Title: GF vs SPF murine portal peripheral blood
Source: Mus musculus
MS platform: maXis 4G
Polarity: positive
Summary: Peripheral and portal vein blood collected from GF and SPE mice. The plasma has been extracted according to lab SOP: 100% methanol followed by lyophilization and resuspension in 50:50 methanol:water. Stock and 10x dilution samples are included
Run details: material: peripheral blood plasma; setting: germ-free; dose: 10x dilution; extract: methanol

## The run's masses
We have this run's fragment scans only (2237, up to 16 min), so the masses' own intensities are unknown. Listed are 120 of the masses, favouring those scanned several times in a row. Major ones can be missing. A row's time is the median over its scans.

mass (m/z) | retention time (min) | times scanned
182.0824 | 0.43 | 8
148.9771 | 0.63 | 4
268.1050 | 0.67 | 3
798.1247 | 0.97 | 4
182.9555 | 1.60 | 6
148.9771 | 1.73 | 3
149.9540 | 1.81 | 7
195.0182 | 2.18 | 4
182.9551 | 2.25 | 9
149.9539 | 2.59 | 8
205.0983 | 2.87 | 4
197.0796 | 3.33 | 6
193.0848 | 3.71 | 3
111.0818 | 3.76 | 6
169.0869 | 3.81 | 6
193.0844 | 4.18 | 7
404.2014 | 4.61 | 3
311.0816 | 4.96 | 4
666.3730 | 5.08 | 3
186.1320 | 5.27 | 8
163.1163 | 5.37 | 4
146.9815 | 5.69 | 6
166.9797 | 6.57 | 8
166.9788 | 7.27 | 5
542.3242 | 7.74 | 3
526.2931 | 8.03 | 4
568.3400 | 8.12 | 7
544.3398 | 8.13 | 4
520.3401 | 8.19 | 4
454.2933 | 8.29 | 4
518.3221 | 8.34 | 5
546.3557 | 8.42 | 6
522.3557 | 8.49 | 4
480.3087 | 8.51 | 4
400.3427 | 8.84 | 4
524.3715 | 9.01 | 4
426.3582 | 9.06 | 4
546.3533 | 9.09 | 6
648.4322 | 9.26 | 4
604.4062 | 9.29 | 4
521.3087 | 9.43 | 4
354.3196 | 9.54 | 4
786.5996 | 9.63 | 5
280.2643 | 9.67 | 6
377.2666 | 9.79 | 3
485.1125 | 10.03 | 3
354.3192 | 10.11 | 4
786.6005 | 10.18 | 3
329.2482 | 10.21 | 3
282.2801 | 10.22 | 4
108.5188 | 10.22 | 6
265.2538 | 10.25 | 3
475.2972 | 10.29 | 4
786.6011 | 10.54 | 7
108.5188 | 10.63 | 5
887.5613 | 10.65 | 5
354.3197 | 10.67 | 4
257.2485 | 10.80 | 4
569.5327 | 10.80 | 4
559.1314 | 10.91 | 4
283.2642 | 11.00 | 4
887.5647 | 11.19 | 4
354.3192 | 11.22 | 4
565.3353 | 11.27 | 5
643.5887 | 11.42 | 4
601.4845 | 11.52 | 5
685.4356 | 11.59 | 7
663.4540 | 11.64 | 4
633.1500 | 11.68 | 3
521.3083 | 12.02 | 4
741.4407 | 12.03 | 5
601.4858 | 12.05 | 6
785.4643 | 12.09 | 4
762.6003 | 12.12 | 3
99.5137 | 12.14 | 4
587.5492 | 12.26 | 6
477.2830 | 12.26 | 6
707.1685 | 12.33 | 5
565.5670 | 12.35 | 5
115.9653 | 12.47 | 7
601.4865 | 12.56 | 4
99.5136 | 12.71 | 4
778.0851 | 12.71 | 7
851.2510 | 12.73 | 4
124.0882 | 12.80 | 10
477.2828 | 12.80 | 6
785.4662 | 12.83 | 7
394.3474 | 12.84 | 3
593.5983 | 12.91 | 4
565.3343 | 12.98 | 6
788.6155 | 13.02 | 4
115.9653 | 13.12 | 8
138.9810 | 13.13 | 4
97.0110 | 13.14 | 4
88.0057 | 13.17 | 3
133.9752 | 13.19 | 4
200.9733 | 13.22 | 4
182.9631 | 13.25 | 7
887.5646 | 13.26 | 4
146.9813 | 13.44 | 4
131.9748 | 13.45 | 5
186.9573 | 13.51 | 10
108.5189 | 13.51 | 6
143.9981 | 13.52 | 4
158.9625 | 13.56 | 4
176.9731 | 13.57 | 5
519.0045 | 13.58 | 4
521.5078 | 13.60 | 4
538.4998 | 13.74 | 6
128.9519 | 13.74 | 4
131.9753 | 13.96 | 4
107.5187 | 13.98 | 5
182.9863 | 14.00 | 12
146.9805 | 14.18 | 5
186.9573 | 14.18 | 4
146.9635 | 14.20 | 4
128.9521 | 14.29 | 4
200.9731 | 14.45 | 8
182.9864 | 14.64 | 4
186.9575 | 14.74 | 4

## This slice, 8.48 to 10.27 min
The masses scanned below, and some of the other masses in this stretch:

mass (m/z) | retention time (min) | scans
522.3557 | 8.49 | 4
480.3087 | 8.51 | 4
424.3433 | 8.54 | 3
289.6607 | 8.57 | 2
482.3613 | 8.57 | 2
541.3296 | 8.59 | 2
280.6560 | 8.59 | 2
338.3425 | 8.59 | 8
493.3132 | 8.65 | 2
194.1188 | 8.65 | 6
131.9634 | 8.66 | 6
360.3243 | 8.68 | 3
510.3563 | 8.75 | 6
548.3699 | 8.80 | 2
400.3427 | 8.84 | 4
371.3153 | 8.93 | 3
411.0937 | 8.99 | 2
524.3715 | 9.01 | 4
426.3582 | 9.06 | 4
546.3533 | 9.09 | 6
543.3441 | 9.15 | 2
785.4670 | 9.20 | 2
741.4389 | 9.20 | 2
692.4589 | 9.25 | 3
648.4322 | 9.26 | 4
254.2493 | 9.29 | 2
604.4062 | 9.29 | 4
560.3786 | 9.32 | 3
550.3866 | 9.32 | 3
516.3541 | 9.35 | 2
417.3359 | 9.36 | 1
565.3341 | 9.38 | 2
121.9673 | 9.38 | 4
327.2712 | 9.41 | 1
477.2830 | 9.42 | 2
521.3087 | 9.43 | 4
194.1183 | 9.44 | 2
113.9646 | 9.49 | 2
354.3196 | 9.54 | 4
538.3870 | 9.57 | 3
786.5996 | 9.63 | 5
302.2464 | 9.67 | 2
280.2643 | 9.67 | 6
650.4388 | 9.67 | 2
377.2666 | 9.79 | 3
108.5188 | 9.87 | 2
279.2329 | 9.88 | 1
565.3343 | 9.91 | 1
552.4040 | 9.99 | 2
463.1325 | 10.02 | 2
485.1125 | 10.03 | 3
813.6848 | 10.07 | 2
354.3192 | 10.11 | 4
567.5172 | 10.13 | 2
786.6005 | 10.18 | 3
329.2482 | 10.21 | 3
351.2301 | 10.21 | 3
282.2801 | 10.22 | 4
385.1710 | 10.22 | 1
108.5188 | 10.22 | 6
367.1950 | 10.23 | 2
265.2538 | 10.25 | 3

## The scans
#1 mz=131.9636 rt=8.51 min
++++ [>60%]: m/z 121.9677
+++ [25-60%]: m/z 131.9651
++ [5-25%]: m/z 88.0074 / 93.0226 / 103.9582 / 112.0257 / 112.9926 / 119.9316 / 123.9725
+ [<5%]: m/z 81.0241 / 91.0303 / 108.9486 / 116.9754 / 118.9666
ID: Reads as inorganic or metal-containing ion.

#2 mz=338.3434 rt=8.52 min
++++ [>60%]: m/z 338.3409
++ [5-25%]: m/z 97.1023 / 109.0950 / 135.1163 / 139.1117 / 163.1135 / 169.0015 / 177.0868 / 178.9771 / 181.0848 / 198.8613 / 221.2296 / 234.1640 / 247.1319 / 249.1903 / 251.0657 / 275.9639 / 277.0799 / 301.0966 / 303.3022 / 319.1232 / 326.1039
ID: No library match. Formula: undetermined.

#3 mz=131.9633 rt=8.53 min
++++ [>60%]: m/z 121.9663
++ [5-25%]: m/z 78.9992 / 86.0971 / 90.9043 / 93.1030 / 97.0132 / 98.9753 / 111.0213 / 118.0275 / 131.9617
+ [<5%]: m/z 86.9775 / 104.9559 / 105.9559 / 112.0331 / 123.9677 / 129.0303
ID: Reads as inorganic or metal-containing ion.

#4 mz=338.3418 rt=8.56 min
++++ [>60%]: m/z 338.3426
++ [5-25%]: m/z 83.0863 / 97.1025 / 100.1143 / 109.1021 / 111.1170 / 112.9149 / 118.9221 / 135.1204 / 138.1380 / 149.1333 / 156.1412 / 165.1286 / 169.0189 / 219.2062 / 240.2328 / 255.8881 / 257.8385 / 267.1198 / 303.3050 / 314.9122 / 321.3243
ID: Best ion formula, uncertain: C22H44NO+.

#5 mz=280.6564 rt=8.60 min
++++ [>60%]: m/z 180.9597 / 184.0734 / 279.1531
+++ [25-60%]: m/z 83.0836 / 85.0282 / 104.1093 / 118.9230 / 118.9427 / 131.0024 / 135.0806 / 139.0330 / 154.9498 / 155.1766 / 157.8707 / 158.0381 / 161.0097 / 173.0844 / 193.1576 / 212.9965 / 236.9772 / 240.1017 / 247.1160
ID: Reads as inorganic or metal-containing ion. This scan alone may not settle the call.

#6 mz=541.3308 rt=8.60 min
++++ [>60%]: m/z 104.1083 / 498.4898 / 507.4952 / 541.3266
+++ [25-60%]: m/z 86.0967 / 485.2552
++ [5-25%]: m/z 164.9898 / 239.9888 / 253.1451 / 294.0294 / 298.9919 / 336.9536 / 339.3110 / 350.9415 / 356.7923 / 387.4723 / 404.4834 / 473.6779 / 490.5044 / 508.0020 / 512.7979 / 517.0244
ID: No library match. Formula: undetermined.

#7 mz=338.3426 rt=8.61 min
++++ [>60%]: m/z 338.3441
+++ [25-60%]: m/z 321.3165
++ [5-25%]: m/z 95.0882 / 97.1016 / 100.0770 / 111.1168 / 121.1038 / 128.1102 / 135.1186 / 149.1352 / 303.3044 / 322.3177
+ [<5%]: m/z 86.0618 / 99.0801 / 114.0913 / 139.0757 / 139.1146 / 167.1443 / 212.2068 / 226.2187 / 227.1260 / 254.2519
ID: Likely the lipid FA 22:1 amide (C22H43NO, [M+H]+).

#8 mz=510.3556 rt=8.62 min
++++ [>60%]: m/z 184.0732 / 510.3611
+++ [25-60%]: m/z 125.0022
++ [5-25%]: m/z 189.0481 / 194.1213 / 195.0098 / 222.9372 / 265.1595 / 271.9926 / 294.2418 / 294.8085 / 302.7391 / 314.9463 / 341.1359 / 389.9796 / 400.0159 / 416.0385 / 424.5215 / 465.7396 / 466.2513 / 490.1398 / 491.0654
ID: Best ion formula, uncertain: C25H53NO7P+.

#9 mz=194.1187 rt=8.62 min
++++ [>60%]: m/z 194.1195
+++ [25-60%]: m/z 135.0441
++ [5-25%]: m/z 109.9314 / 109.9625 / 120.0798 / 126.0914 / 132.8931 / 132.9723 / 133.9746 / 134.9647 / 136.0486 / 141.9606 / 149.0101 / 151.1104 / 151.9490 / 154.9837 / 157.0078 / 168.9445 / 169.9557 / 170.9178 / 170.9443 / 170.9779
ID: Best ion formula, uncertain: C11H16NO2+. This scan alone may not settle the call.

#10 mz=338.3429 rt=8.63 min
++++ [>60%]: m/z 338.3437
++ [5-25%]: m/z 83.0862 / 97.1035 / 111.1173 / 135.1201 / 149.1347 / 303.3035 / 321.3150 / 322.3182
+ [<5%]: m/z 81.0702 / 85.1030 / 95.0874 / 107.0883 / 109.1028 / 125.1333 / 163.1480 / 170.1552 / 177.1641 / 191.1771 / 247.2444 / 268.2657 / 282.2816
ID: Likely the lipid FA 22:1 amide (C22H43NO, [M+H]+).

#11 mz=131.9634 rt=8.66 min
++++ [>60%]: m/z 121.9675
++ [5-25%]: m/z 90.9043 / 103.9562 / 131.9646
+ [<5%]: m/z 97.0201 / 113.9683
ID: Reads as inorganic or metal-containing ion.

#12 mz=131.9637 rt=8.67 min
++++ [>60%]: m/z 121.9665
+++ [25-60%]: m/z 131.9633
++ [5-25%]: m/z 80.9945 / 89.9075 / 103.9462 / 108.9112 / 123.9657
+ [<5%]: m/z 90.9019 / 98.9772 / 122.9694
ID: Reads as inorganic or metal-containing ion. This scan alone may not settle the call.

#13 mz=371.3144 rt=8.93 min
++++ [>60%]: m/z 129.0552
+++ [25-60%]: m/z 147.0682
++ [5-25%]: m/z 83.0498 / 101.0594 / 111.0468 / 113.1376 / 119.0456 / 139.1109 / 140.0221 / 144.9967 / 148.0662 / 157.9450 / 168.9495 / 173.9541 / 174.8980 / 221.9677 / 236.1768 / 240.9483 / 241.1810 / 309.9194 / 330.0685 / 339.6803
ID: Best ion formula, uncertain: C22H43O4+.
Peaks: 83.0498 C5H7O+; 101.0594 C5H9O2+; 129.0552 C6H9O3+; 241.1810 C14H25O3+

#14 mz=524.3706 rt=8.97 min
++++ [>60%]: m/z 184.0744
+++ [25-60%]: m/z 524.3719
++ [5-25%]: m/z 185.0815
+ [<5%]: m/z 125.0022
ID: Ion formula C26H55NO7P+; adduct and structure open.
Peaks: 184.0744 C5H15NO4P+; 185.0815 C9H13O4+; 524.3719 C26H55NO7P+ (precursor)

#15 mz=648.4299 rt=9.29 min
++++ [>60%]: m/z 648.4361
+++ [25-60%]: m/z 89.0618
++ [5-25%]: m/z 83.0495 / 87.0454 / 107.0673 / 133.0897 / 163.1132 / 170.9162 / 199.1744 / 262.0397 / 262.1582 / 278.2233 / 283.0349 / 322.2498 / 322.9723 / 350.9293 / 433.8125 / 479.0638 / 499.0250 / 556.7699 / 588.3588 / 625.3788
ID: Best ion formula, uncertain: C33H62NO11+. This spectrum alone may not be enough to confirm it.

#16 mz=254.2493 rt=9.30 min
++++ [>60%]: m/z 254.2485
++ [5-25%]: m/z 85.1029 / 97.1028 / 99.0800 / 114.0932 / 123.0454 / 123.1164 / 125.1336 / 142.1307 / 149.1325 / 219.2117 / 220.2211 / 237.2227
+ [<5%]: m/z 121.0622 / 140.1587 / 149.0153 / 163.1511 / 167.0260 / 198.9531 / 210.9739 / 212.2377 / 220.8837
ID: Ion formula C16H32NO+; adduct and structure open. This scan alone may not settle the call.

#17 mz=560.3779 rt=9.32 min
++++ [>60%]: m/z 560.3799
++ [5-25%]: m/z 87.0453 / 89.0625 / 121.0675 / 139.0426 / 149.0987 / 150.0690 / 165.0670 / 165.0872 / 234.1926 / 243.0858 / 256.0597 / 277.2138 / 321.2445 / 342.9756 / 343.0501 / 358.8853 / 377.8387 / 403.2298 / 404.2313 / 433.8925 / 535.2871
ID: Best ion formula, uncertain: C29H54NO9+. This spectrum alone may not be enough to confirm it.

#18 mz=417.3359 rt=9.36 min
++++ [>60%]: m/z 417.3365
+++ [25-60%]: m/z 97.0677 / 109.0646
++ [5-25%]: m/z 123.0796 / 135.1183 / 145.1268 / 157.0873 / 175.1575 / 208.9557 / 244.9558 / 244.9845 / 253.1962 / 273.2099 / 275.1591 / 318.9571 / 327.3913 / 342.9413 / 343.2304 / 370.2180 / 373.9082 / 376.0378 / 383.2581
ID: Best ion formula, uncertain: C27H45O3+. Much of the strong signal is not assigned to this ion.

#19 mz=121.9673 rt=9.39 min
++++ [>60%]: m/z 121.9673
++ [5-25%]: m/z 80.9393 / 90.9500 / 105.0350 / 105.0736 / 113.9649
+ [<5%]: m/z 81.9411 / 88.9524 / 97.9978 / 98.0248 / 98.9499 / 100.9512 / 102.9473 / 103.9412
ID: Reads as inorganic or metal-containing ion.

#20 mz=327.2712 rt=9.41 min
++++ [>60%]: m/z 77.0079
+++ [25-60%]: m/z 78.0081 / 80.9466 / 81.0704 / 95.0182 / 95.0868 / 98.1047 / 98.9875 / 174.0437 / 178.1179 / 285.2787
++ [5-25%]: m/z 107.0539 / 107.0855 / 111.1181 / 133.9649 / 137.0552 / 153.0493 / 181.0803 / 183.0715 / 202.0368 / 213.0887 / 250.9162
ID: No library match. Formula: undetermined.

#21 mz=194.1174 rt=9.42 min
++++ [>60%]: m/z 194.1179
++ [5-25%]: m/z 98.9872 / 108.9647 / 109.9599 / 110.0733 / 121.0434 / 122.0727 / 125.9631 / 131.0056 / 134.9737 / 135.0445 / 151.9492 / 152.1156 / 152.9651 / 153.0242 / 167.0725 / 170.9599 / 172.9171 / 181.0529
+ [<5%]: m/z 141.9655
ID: Best ion formula, uncertain: C11H16NO2+.

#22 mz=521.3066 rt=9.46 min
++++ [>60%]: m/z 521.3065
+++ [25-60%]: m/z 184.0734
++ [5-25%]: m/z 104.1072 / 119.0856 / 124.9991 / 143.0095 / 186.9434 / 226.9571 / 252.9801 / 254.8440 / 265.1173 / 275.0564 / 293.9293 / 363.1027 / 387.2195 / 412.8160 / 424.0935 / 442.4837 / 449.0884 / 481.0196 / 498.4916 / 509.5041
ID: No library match. Formula: undetermined.

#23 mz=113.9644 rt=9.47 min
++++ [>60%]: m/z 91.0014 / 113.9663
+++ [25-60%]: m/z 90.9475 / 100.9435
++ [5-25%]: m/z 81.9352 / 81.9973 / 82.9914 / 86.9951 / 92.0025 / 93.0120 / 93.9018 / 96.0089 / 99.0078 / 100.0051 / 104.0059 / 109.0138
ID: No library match. Formula: undetermined.

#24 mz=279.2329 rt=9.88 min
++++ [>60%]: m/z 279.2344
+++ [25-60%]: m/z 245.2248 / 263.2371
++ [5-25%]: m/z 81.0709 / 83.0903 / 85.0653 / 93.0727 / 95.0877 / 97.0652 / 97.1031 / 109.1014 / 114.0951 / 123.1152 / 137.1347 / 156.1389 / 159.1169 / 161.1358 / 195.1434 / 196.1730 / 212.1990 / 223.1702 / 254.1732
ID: Ion formula C18H31O2+; adduct and structure open.

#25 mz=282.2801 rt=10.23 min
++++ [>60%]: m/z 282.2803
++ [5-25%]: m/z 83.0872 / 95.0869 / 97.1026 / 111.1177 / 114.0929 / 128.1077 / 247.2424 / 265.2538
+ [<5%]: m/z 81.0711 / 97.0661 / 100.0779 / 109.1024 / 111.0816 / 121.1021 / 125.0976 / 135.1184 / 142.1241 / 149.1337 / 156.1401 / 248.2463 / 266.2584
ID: Ion formula C18H36NO+; adduct and structure open.
Peaks: 81.0711 C6H9+; 95.0869 C7H11+; 97.0661 C6H9O+; 97.1026 C7H13+; 109.1024 C8H13+; 111.0816 C7H11O+; 111.1177 C8H15+; 114.0929 C6H12NO+; 121.1021 C9H13+; 125.0976 C8H13O+; 128.1077 C7H14NO+; 135.1184 C10H15+; 142.1241 C8H16NO+; 149.1337 C11H17+; 156.1401 C9H18NO+; 247.2424 C18H31+; 265.2538 C18H33O+; 282.2803 C18H36NO+ (precursor)

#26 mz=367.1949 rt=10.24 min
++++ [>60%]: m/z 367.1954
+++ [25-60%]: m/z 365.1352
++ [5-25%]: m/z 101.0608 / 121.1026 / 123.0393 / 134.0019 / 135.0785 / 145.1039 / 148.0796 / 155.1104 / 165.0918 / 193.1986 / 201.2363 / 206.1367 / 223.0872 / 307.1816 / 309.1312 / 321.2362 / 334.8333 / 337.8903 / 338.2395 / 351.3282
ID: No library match. Formula: undetermined.

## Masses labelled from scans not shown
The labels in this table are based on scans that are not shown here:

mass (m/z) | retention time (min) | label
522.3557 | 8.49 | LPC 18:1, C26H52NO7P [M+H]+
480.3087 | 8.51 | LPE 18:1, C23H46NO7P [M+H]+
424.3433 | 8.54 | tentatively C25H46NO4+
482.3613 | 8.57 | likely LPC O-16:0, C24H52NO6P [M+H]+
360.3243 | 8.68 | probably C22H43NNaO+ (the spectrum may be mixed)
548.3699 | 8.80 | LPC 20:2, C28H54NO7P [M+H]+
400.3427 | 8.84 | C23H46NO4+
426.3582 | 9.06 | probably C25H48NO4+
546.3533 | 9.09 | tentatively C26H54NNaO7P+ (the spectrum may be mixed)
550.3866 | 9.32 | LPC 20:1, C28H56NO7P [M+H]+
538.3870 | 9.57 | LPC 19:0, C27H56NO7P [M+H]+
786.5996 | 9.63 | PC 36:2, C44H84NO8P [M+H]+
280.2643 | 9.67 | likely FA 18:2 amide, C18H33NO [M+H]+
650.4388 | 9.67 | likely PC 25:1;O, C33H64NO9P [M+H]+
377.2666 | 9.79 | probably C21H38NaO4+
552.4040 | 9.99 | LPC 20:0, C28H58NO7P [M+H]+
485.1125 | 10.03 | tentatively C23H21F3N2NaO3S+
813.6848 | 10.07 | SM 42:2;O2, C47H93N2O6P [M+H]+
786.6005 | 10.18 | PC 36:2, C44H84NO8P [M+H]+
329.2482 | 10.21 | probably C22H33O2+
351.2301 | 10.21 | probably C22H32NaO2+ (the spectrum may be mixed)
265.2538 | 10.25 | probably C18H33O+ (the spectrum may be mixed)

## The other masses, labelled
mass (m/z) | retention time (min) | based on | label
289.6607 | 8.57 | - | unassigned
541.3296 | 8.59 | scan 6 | unassigned
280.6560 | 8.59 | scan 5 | probably an inorganic or metal-containing ion
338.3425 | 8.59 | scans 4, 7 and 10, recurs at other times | likely FA 22:1 amide, C22H43NO [M+H]+, usually a lab contaminant (perhaps background, or a peak's tail)
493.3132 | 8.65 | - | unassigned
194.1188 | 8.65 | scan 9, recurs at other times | tentatively C11H16NO2+ (perhaps background, or a peak's tail)
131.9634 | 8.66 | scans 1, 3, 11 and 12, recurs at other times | probably an inorganic or metal-containing ion (perhaps background, or a peak's tail)
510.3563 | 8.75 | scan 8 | tentatively C25H53NO7P+
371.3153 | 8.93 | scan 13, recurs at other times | tentatively C22H43O4+ (perhaps background, or a peak's tail)
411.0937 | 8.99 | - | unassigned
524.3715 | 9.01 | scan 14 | C26H55NO7P+
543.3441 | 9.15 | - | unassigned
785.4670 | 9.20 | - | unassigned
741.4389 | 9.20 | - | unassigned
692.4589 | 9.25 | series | likely a PEG-type polymer or detergent, one of a series with steps of C2H4O
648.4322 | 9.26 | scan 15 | tentatively C33H62NO11+, in a PEG-type series, so probably a contaminant
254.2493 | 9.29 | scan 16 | probably C16H32NO+
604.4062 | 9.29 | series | likely a PEG-type polymer or detergent, one of a series with steps of C2H4O
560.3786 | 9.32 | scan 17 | tentatively C29H54NO9+, in a PEG-type series, so probably a contaminant
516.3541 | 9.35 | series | likely a PEG-type polymer or detergent, one of a series with steps of C2H4O
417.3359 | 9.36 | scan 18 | tentatively C27H45O3+ (the spectrum may be mixed)
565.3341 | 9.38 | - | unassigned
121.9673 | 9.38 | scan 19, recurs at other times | probably an inorganic or metal-containing ion (perhaps background, or a peak's tail)
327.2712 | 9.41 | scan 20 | unassigned
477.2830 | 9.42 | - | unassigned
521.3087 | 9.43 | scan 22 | unassigned
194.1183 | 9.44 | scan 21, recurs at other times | tentatively C11H16NO2+ (perhaps background, or a peak's tail)
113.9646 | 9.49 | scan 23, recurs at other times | unassigned (perhaps background, or a peak's tail)
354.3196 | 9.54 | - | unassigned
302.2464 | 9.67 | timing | probably [M+Na]+ of the molecule that gives 280.2643 (likely FA 18:2 amide)
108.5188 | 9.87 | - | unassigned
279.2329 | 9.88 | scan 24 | probably C18H31O2+
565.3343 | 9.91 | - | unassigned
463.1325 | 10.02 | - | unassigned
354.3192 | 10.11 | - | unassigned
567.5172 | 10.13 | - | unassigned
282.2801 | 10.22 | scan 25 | C18H36NO+
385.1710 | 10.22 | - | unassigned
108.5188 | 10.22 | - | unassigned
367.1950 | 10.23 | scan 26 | unassigned

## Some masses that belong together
- At 9.67 min, 2 masses probably come from one molecule, likely FA 18:2 amide (C18H33NO): 280.2643 [M+H]+ and 302.2464 [M+Na]+.